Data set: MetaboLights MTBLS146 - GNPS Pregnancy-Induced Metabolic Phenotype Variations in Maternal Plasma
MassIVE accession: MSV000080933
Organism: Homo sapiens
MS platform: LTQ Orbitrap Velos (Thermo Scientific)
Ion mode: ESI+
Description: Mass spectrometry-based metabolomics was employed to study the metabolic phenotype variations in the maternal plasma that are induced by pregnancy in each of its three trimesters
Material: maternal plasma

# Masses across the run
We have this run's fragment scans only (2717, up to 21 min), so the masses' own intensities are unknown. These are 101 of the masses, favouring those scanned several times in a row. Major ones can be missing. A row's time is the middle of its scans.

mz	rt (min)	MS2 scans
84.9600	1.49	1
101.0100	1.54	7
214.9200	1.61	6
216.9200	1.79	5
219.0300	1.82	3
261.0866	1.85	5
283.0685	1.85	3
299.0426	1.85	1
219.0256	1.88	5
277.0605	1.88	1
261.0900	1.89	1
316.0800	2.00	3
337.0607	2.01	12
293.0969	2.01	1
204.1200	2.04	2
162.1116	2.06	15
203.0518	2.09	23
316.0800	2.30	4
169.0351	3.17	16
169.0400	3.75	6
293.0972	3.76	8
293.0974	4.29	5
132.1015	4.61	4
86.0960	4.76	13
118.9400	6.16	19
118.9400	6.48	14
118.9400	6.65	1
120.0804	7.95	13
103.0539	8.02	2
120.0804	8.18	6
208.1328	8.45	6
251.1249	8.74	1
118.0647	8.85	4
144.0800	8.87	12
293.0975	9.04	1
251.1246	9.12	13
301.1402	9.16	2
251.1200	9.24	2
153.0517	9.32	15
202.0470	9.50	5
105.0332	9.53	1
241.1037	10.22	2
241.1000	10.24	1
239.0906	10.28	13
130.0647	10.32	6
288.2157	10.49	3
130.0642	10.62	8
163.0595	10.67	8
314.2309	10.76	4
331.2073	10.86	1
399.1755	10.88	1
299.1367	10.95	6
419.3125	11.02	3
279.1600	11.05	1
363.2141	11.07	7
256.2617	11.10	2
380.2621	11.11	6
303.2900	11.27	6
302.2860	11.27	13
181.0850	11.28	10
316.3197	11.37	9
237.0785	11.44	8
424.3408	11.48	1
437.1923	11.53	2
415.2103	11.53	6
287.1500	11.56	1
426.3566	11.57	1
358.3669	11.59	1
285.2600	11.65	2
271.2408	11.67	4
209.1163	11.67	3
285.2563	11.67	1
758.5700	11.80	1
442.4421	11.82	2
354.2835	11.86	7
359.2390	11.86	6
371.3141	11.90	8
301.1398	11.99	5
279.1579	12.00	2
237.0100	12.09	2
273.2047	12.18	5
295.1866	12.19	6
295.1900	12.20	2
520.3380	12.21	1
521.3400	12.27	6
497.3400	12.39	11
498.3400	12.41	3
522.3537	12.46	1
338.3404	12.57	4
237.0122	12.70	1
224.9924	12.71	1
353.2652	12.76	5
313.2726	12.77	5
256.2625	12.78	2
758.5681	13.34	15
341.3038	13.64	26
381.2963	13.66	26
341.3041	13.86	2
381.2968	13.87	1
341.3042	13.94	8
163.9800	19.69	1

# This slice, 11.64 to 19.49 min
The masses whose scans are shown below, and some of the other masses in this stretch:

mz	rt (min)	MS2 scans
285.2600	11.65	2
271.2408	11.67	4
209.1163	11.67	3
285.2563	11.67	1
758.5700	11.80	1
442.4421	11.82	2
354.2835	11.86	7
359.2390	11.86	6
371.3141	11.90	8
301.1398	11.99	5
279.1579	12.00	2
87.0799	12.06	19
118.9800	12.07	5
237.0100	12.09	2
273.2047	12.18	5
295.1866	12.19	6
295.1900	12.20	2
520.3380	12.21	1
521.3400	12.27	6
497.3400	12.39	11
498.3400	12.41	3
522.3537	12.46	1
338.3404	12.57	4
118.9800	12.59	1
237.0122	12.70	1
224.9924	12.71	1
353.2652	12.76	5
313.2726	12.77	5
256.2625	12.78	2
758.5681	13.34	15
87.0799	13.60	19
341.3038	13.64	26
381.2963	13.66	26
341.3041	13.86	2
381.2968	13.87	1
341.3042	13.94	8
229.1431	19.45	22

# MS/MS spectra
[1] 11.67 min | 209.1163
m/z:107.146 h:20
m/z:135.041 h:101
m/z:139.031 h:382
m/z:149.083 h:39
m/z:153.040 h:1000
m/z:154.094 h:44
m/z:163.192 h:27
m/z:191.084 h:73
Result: Ion formula C12H17O3+; adduct and structure open. This scan alone may not settle the call. Some main peaks are unassigned, so the spectrum may be mixed.

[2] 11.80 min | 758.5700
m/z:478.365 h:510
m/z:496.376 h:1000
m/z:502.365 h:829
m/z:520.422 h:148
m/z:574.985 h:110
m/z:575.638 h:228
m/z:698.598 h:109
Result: Ion formula probably C42H81NO8P+.
Assigned peaks: 502.365 = C27H53NO5P+ | 496.376 = C25H55NO6P+ | 478.365 = C25H53NO5P+

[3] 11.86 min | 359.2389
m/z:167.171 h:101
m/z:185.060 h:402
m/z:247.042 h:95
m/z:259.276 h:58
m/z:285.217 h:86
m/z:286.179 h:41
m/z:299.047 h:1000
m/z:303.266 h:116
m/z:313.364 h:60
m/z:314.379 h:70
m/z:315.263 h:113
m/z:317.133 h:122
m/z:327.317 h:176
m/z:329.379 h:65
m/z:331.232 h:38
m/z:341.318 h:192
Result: Reads as siloxane background ion. This scan alone may not settle the call.

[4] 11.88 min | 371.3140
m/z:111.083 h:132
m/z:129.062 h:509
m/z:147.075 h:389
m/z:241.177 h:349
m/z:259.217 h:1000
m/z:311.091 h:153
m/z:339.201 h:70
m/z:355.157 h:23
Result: Ion formula probably C22H43O4+. This scan alone may not settle the call. Some main peaks are unassigned, so the spectrum may be mixed.

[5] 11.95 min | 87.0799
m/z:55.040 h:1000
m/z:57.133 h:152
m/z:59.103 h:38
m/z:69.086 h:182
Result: Ion formula probably C5H11O+. This scan alone may not settle the call. Some main peaks are unassigned, so the spectrum may be mixed.

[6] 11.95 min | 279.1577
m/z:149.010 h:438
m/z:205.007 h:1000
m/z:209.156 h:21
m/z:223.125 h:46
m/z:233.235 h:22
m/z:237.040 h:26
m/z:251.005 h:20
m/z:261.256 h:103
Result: Ion formula C16H23O4+; adduct and structure open. This scan alone may not settle the call. Some main peaks are unassigned, so the spectrum may be mixed.

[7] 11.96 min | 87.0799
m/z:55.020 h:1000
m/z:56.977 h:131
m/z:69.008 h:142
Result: Ion formula C5H11O+; adduct and structure open. This scan alone may not settle the call. Some main peaks are unassigned, so the spectrum may be mixed.

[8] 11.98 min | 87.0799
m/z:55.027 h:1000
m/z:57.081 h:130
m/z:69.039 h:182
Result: Ion formula probably C5H11O+. This scan alone may not settle the call. Some main peaks are unassigned, so the spectrum may be mixed.

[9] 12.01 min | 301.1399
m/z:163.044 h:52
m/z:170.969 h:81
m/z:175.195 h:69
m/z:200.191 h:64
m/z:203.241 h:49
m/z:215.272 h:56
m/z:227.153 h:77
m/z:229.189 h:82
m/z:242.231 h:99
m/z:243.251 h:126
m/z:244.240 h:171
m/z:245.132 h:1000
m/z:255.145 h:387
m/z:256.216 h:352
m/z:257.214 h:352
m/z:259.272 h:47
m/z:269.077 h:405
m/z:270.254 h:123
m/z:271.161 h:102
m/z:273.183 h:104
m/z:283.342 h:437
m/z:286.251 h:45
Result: Ion formula C16H22NaO4+; adduct and structure open. This ion alone may not settle the call. Some main peaks are unassigned, so the spectrum may be mixed.

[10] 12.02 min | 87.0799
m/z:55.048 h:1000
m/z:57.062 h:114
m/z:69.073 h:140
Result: Ion formula probably C5H11O+. This scan alone may not settle the call. Some main peaks are unassigned, so the spectrum may be mixed.

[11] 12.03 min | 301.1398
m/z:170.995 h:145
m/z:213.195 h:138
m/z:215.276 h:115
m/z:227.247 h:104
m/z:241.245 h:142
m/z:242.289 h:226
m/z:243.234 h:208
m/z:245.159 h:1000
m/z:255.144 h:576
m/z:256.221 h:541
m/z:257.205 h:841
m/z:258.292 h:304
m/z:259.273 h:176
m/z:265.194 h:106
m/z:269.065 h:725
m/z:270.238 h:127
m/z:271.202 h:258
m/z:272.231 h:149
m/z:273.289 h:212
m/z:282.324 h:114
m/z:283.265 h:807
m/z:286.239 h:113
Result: Ion formula probably C16H22NaO4+. This ion alone may not settle the call. Some main peaks are unassigned, so the spectrum may be mixed.

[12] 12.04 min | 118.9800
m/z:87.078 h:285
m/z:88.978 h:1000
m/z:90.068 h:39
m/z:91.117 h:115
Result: Reads as inorganic or metal-containing ion. This scan alone may not settle the call.

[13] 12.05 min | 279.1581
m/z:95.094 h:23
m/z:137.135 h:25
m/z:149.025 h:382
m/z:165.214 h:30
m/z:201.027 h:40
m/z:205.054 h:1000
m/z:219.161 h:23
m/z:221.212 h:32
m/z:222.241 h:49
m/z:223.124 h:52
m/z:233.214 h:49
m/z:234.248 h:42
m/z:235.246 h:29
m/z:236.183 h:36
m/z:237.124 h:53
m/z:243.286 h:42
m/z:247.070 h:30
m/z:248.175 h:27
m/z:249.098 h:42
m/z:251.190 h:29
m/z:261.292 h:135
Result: Ion formula probably C16H23O4+. This scan alone may not settle the call. Some main peaks are unassigned, so the spectrum may be mixed.

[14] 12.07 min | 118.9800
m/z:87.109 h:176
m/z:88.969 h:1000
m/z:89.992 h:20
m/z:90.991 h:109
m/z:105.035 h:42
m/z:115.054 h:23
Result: Reads as inorganic or metal-containing ion. This scan alone may not settle the call.

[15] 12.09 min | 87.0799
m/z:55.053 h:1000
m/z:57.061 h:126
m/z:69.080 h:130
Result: Ion formula probably C5H11O+. This scan alone may not settle the call.
Candidates for C5H10O [M+H]+, with the chance of each: 18% 2-methylbutanal, CCC(C)C=O | 3% Methyl isopropyl ketone, CC(=O)C(C)C | 3% 2-Pentanone, CCCC(C)=O | 76% none of these
Assigned peaks: 55.053 = C4H7+ (loss of CH4O)

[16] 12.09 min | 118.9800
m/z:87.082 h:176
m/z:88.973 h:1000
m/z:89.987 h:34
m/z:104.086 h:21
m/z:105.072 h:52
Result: Reads as inorganic or metal-containing ion. This scan alone may not settle the call.

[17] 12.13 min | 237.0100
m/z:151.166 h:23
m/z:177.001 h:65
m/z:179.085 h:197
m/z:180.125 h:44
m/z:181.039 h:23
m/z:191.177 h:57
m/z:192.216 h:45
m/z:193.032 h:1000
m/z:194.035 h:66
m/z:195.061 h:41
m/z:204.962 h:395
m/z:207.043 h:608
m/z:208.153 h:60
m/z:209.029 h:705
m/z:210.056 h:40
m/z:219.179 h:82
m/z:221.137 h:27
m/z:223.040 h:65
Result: Reads as inorganic or metal-containing ion. This scan alone may not settle the call.

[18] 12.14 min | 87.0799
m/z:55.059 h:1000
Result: Ion formula C5H11O+; adduct and structure open. This scan alone may not settle the call. Some main peaks are unassigned, so the spectrum may be mixed.

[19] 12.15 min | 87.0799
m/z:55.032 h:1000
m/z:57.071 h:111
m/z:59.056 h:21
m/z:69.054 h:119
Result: Ion formula C5H11O+; adduct and structure open. This scan alone may not settle the call. Some main peaks are unassigned, so the spectrum may be mixed.

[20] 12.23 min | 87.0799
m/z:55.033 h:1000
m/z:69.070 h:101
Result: Ion formula C5H11O+; adduct and structure open. This scan alone may not settle the call. Some main peaks are unassigned, so the spectrum may be mixed.

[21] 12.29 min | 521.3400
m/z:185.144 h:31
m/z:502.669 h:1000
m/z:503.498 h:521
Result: Ion formula probably C26H51NO7P+. What was isolated is the M+1 isotope of that ion.

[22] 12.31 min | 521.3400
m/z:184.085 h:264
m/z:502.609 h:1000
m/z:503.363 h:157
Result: Ion formula probably C26H51NO7P+. What was isolated is the M+1 isotope of that ion.

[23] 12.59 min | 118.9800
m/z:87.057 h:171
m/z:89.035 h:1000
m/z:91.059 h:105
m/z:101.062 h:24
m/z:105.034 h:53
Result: Reads as inorganic or metal-containing ion. This scan alone may not settle the call.

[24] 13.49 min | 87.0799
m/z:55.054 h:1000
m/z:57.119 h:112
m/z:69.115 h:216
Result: C5H11O+; most likely C5H10O as [M+H]+. No structure assigned. Likely class: Organooxygen compounds. This scan alone may not settle the call.
Candidates for C5H10O [M+H]+, with the chance of each: 6% Pentanal, CCCCC=O | 5% 2-Pentanone, CCCC(C)=O | 4% Isovaleraldehyde, CC(C)CC=O | 85% none of these
Assigned peaks: 55.054 = C4H7+ (loss of CH4O)

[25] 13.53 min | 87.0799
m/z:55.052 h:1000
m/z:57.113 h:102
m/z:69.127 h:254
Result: Ion formula C5H11O+; adduct and structure open. This scan alone may not settle the call. Some main peaks are unassigned, so the spectrum may be mixed.

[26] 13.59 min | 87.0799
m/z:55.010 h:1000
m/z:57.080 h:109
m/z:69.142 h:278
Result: Ion formula probably C5H11O+. This scan alone may not settle the call. Some main peaks are unassigned, so the spectrum may be mixed.

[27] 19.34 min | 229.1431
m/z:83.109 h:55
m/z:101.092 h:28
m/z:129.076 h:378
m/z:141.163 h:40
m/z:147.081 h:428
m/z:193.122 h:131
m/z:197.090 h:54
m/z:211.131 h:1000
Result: Ion formula C12H21O4+; adduct and structure open.
Assigned peaks: 211.131 = C12H19O3+ (loss of H2O) | 193.122 = C12H17O2+ (loss of 2 H2O) | 147.081 = C10H11O+ | 141.163 = C10H21+ (loss of C2O4)

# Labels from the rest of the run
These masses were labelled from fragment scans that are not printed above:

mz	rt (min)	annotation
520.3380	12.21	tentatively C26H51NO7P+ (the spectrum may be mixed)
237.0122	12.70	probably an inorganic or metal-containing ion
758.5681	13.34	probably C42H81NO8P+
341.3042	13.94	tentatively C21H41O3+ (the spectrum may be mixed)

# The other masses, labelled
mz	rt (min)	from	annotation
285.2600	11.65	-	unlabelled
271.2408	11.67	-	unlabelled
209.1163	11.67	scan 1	probably C12H17O3+ (the spectrum may be mixed)
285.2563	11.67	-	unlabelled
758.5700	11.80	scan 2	tentatively C42H81NO8P+
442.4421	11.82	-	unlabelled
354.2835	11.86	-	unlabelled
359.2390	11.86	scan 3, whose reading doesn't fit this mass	unlabelled
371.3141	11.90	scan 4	tentatively C22H43O4+ (the spectrum may be mixed)
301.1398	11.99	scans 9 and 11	probably C16H22NaO4+ (the spectrum may be mixed)
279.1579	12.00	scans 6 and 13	probably C16H23O4+ (the spectrum may be mixed)
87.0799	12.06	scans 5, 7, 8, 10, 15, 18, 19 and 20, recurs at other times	tentatively C5H11O+ (the spectrum may be mixed) (perhaps background, or a peak's tail)
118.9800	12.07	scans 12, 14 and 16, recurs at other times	probably an inorganic or metal-containing ion (perhaps background, or a peak's tail)
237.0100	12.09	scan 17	probably an inorganic or metal-containing ion
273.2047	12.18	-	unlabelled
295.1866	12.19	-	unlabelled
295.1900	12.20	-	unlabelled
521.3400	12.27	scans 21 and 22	perhaps an isotope peak of C26H51NO7P+
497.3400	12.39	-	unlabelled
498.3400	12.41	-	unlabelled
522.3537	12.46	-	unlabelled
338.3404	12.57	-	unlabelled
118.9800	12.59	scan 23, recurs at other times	probably an inorganic or metal-containing ion (perhaps background, or a peak's tail)
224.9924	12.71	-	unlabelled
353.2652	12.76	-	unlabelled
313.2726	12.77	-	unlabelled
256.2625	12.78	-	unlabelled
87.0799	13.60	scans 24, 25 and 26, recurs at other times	probably C5H10O [M+H]+ (perhaps background, or a peak's tail)
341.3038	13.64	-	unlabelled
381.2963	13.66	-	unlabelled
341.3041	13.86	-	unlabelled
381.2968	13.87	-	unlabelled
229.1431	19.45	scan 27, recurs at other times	C12H21O4+ (perhaps background, or a peak's tail)